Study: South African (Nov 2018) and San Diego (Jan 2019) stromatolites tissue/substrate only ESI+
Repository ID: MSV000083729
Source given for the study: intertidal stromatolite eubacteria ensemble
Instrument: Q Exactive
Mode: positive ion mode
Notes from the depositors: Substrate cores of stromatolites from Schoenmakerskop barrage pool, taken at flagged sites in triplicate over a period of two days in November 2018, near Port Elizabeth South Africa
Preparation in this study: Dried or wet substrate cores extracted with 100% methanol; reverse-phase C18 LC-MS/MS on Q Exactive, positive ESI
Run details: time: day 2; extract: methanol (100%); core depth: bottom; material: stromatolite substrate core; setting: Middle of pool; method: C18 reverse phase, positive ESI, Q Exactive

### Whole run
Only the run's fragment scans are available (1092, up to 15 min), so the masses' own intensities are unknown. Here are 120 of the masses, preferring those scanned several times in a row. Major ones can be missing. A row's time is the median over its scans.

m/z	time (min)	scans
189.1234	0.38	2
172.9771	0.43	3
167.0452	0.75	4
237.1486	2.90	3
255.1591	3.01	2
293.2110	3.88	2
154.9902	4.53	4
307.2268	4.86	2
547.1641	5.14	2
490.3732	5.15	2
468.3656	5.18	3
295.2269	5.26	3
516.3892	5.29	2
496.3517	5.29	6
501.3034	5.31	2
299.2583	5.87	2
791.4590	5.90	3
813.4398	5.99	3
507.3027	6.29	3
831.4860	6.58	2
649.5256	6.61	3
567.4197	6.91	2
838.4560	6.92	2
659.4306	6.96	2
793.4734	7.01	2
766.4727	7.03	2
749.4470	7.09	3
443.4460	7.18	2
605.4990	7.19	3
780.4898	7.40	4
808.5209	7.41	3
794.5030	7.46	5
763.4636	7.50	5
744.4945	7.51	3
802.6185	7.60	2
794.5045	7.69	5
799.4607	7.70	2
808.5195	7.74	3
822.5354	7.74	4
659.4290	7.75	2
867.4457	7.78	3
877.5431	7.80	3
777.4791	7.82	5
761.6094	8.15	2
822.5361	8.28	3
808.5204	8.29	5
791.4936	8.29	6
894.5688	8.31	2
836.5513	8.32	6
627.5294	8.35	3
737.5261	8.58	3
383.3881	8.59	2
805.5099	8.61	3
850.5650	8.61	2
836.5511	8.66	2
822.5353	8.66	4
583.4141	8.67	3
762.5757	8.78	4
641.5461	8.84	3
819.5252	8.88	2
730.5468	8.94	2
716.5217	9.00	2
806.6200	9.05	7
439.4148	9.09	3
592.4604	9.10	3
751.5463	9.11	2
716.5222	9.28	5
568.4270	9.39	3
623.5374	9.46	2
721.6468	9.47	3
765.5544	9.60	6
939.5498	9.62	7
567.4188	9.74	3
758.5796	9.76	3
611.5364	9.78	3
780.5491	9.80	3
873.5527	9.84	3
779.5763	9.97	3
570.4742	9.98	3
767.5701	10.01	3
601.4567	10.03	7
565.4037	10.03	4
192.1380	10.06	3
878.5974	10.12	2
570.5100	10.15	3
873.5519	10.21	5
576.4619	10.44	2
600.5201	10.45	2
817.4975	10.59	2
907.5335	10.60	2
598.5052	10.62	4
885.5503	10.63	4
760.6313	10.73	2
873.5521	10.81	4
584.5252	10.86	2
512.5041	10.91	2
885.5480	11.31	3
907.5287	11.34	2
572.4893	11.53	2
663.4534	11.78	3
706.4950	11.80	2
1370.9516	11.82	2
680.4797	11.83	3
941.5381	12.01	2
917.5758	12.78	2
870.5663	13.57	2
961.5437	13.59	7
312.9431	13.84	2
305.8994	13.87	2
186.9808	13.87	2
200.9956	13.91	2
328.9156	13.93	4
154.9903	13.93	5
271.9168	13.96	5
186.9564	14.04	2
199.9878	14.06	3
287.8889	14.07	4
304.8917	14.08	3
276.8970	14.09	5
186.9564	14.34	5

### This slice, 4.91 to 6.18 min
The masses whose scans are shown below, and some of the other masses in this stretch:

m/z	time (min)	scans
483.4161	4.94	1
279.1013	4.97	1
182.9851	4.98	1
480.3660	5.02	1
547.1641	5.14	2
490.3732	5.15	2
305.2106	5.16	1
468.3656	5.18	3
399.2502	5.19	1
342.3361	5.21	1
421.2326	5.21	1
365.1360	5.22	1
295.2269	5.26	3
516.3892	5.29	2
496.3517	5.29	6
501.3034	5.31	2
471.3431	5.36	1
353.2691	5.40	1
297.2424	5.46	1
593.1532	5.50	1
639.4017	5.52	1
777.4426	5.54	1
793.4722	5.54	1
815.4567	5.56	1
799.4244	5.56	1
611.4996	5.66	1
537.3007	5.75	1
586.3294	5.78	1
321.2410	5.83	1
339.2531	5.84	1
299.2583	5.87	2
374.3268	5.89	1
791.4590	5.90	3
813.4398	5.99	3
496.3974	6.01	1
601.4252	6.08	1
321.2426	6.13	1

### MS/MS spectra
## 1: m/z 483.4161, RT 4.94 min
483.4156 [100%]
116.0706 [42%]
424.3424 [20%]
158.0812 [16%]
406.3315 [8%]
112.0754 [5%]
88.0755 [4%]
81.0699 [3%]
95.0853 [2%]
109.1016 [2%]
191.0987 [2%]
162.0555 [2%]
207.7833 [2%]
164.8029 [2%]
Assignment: Ion formula probably C28H55N2O4+. Class: Carboxylic acids and derivatives.
Peak formulas, by exact mass: 81.0699 C6H9+; 88.0755 C4H10NO+; 95.0853 C7H11+; 109.1016 C8H13+; 112.0754 C6H10NO+; 116.0706 C5H10NO2+; 158.0812 C7H12NO3+; 406.3315 C25H44NO3+; 424.3424 C25H46NO4+ (C3H9N lost); 483.4156 C28H55N2O4+ (precursor)

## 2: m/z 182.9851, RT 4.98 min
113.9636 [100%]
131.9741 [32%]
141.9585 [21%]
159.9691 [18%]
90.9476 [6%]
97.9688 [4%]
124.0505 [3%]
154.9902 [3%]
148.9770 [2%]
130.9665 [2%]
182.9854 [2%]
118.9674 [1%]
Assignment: Reads as inorganic or metal-containing ion.

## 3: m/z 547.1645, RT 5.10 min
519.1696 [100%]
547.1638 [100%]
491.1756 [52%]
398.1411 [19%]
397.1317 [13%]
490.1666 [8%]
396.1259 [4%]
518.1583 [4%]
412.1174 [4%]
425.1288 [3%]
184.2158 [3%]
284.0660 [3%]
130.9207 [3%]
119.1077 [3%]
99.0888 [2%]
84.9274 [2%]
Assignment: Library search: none. Ranked ion formulas (unconfirmed): C21H32NaO15+ 0.34. Neutral losses: CO to 519.1696.

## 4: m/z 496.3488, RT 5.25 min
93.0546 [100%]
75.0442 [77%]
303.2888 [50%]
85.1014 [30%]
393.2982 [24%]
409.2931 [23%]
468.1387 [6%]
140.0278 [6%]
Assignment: Ion formula probably C24H50NO9+. This ion alone may not settle the call.
Peak formulas, by exact mass: 75.0442 C3H7O2+; 85.1014 C6H13+; 93.0546 C3H9O3+; 303.2888 C18H39O3+ (C6H11NO6 lost)

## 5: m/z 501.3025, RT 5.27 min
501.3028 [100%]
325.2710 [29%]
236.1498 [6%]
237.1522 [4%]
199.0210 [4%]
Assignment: Ion formula probably C24H46NaO9+.
Peak formulas, by exact mass: 199.0210 C6H8NaO6+; 325.2710 C18H38NaO3+ (C6H8O6 lost); 501.3028 C24H46NaO9+ (precursor)
Chance of each structure for C24H46O9 [M+Na]+: 0.40 Kribelloside B, CC(C)CCCCCCCCCCCCOCC(O)COC1OC(C(=O)O)C(O)C(O)C1O; 0.60 other

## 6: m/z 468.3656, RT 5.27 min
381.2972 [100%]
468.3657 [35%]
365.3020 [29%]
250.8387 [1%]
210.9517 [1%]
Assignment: Ion formula probably C25H51NNaO5+. This scan alone may not settle the call.
Peak formulas, by exact mass: 365.3020 C21H42NaO3+ (C4H9NO2 lost); 381.2972 C21H42NaO4+ (C4H9NO lost); 468.3657 C25H51NNaO5+ (precursor)

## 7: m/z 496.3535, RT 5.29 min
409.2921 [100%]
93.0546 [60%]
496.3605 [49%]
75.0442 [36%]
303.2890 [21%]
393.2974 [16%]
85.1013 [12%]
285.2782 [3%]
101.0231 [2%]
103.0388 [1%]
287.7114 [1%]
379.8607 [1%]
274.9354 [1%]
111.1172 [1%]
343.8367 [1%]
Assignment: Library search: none. Formula: undetermined. Low-mass fragments fit 93.0546 C3H9O3+, 85.1013 C6H13+, 75.0442 C3H7O2+.

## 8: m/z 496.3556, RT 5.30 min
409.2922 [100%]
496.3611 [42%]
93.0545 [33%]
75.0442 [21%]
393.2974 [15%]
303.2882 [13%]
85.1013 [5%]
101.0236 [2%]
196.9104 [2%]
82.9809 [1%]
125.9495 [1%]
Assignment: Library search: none. Formula: undetermined. Low-mass fragments fit 93.0545 C3H9O3+, 85.1013 C6H13+, 75.0442 C3H7O2+.

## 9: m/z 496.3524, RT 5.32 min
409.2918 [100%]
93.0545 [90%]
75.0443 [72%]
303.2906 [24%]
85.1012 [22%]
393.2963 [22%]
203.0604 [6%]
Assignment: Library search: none. Formula: undetermined. Low-mass fragments fit 93.0545 C3H9O3+, 85.1012 C6H13+, 75.0443 C3H7O2+.

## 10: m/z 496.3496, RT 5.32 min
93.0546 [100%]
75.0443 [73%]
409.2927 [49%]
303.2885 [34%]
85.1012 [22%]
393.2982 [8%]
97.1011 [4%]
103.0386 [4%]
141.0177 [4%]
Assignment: Ion formula probably C24H50NO9+. This ion alone may not settle the call.
Peak formulas, by exact mass: 75.0443 C3H7O2+; 85.1012 C6H13+; 93.0546 C3H9O3+; 97.1011 C7H13+; 103.0386 C4H7O3+; 303.2885 C18H39O3+ (C6H11NO6 lost)

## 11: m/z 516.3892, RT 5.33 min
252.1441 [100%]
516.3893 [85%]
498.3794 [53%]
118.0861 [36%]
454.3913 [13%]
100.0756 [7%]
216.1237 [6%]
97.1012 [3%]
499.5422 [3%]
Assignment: [M+H]+ of C28H53NO7; a weak lead is LDGCC 18:1, CCCCCCCCC=CCCCCCCCC(=O)OCC(O)COC(OCC[N+](C)(C)C)C(=O)[O-] or something close to it.
Peak formulas, by exact mass: 100.0756 C5H10NO+; 118.0861 C5H12NO2+; 216.1237 C10H18NO4+; 252.1441 C10H22NO6+; 454.3913 C27H52NO4+ (CH2O3 lost); 498.3794 C28H52NO6+ (H2O lost); 516.3893 C28H54NO7+ (precursor)
Chance of each structure for C28H53NO7 [M+H]+: 0.28 LDGCC 18:1, CCCCCCCCC=CCCCCCCCC(=O)OCC(O)COC(OCC[N+](C)(C)C)C(=O)[O-]; 0.72 other

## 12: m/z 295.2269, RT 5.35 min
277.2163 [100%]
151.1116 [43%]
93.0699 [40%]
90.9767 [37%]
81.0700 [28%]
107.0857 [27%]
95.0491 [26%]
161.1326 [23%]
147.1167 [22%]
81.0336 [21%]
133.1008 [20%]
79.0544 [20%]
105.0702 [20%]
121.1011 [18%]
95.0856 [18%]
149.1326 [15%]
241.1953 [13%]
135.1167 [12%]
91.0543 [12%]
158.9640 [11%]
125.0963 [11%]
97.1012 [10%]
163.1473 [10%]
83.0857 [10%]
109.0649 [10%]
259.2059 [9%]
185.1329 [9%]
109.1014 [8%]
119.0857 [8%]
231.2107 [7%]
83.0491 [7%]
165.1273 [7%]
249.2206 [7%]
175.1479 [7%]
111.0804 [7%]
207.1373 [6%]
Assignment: Ion C18H31O3+, likely [M+H]+ of C18H30O3; structure open. Class: Fatty Acyls.
Peak formulas, by exact mass: 79.0544 C6H7+; 81.0336 C5H5O+; 81.0700 C6H9+; 83.0491 C5H7O+; 83.0857 C6H11+; 91.0543 C7H7+; 93.0699 C7H9+; 95.0491 C6H7O+; 95.0856 C7H11+; 97.1012 C7H13+ (C11H18O3 lost); 105.0702 C8H9+ (C10H22O3 lost); 107.0857 C8H11+ (C10H20O3 lost); 109.0649 C7H9O+ (C11H22O2 lost); 109.1014 C8H13+ (C10H18O3 lost); 111.0804 C7H11O+ (C11H20O2 lost); 119.0857 C9H11+ (C9H20O3 lost); 121.1011 C9H13+ (C9H18O3 lost); 125.0963 C8H13O+ (C10H18O2 lost); 133.1008 C10H13+ (C8H18O3 lost); 135.1167 C10H15+ (C8H16O3 lost); 147.1167 C11H15+ (C7H16O3 lost); 149.1326 C11H17+ (C7H14O3 lost); 151.1116 C10H15O+ (C8H16O2 lost); 161.1326 C12H17+ (C6H14O3 lost); 163.1473 C12H19+ (C6H12O3 lost); 165.1273 C11H17O+ (C7H14O2 lost); 175.1479 C13H19+ (C5H12O3 lost); 207.1373 C13H19O2+ (C5H12O lost); 231.2107 C17H27+ (CH2O2 + H2O lost); 241.1953 C18H25+ (3 H2O lost); 249.2206 C17H29O+ (CH2O2 lost); 259.2059 C18H27O+ (2 H2O lost); 277.2163 C18H29O2+ (H2O lost)

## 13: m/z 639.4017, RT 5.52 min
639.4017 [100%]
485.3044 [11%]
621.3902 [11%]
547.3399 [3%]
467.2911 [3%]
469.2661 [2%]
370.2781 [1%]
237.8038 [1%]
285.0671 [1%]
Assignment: Ion C40H56NaO5+, likely [M+Na]+ of C40H56O5; structure open. Class: Prenol lipids.
Peak formulas, by exact mass: 467.2911 C31H40NaO2+ (C9H16O3 lost); 621.3902 C40H54NaO4+ (H2O lost); 639.4017 C40H56NaO5+ (precursor)
Chance of each structure for C40H56O5 [M+Na]+: 0.28 Fucoxanthinol, CC(C=C=C1C(C)(C)CC(O)CC1(C)O)=CC=CC(C)=CC=CC=C(C)C=CC=C(C)C(=O)CC12OC1(C)CC(O)CC2(C)C; 0.03 Allenicmytiloxanthin, CC(C=C=C1C(C)(C)CC(O)CC1(C)O)=CC=CC(C)=CC=CC=C(C)C=CC=C(C)C(O)=CC(=O)C1(C)CC(O)CC1(C)C; 0.69 other

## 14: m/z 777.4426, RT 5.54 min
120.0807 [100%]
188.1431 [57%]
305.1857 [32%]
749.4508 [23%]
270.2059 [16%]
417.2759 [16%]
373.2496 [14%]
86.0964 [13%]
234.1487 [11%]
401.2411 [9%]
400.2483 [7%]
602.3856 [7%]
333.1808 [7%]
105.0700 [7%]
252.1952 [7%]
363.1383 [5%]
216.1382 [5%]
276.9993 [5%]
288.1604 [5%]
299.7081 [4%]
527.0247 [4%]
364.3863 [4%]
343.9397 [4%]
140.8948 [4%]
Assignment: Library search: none. Formula: undetermined. Low-mass fragments fit 120.0807 C8H10N+, 105.0700 C8H9+, 86.0964 C5H12N+. Often a marker: 120.0807 (phenylalanine immonium); isomers are possible.

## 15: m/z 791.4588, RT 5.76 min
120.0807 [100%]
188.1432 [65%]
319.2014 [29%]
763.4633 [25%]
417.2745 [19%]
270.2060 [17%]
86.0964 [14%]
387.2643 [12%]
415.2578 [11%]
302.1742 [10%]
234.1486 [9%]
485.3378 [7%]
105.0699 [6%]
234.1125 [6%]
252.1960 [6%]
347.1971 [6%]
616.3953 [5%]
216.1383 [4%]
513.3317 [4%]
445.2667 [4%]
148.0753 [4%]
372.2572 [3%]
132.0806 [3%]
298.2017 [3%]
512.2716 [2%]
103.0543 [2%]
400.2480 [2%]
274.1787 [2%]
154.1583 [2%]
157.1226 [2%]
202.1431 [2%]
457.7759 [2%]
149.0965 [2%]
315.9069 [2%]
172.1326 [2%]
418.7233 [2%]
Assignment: Ion C44H63N4O9+, likely [M+H]+ of C44H62N4O9; structure open.
Peak formulas, by exact mass: 86.0964 C5H12N+; 105.0699 C8H9+; 120.0807 C8H10N+; 188.1432 C13H18N+; 216.1383 C14H18NO+; 234.1125 C13H16NO3+; 234.1486 C14H20NO2+; 252.1960 C15H26NO2+; 270.2060 C15H28NO3+; 302.1742 C18H24NO3+; 319.2014 C18H27N2O3+; 347.1971 C19H27N2O4+; 387.2643 C23H35N2O3+; 415.2578 C24H35N2O4+; 417.2745 C24H37N2O4+; 485.3378 C29H45N2O4+; 616.3953 C34H54N3O7+ (C10H9NO2 lost); 763.4633 C43H63N4O8+ (CO lost)

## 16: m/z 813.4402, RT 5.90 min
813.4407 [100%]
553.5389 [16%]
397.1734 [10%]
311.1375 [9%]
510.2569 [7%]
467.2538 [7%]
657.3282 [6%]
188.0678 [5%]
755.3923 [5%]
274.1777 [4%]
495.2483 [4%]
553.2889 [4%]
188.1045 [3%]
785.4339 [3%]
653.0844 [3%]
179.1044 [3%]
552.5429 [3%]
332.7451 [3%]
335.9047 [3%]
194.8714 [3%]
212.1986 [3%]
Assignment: Ion C44H62N4NaO9+, likely [M+Na]+ of C44H62N4O9; structure open. This ion alone may not settle the call.
Peak formulas, by exact mass: 179.1044 C9H16NaO2+; 188.0678 C9H11NNaO2+; 188.1045 C10H15NNaO+; 274.1777 C15H25NNaO2+; 813.4407 C44H62N4NaO9+ (precursor)

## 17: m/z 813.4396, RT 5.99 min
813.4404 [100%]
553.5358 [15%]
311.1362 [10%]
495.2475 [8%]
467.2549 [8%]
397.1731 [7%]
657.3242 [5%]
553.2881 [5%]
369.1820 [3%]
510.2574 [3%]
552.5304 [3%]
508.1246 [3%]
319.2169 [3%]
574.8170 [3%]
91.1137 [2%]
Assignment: Ion C44H62N4NaO9+, likely [M+Na]+ of C44H62N4O9; structure open. This ion alone may not settle the call.
Peak formulas, by exact mass: 319.2169 C22H27N2+; 657.3242 C35H46N4NaO7+ (C9H16O2 lost); 813.4404 C44H62N4NaO9+ (precursor)

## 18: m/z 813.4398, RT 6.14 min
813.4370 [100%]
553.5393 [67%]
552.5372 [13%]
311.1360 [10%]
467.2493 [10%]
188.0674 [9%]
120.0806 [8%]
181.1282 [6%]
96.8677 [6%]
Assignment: Composition C44H62N4NaO9+; not identified further. This ion alone may not settle the call.

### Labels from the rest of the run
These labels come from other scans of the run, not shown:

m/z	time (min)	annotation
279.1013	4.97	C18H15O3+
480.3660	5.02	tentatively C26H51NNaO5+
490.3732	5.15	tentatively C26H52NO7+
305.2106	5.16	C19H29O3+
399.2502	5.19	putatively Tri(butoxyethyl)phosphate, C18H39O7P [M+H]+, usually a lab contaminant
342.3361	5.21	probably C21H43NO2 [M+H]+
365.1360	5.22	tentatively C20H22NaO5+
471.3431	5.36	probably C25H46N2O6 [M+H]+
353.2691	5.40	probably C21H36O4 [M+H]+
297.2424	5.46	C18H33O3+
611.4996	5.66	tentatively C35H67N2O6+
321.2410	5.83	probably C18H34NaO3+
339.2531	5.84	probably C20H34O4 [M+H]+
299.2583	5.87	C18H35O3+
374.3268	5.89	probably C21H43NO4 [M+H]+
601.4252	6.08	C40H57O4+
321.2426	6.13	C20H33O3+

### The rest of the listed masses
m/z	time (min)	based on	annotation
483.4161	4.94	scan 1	tentatively C28H55N2O4+
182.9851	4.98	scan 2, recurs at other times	probably an inorganic or metal-containing ion (perhaps background, or a peak's tail)
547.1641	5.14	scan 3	not assigned
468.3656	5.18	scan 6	tentatively C25H51NNaO5+
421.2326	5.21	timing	probably [M+Na]+ of the molecule that gives 399.2502 (putatively Tri(butoxyethyl)phosphate), usually a lab contaminant
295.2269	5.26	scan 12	probably C18H30O3 [M+H]+
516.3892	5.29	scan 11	tentatively LDGCC 18:1 or an isomer, C28H53NO7 [M+H]+
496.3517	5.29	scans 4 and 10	tentatively C24H50NO9+
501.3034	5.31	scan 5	tentatively C24H46NaO9+
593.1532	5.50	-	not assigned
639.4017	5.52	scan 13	probably C40H56O5 [M+Na]+
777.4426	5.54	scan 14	not assigned
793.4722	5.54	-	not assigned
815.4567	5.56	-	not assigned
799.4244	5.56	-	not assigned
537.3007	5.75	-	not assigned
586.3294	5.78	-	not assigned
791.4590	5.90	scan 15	probably C44H62N4O9 [M+H]+
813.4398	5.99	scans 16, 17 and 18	probably C44H62N4O9 [M+Na]+
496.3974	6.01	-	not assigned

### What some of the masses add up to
- At 5.19 min, 2 masses probably come from one molecule, putatively Tri(butoxyethyl)phosphate (C18H39O7P), usually a lab contaminant: 399.2502 [M+H]+ and 421.2326 [M+Na]+.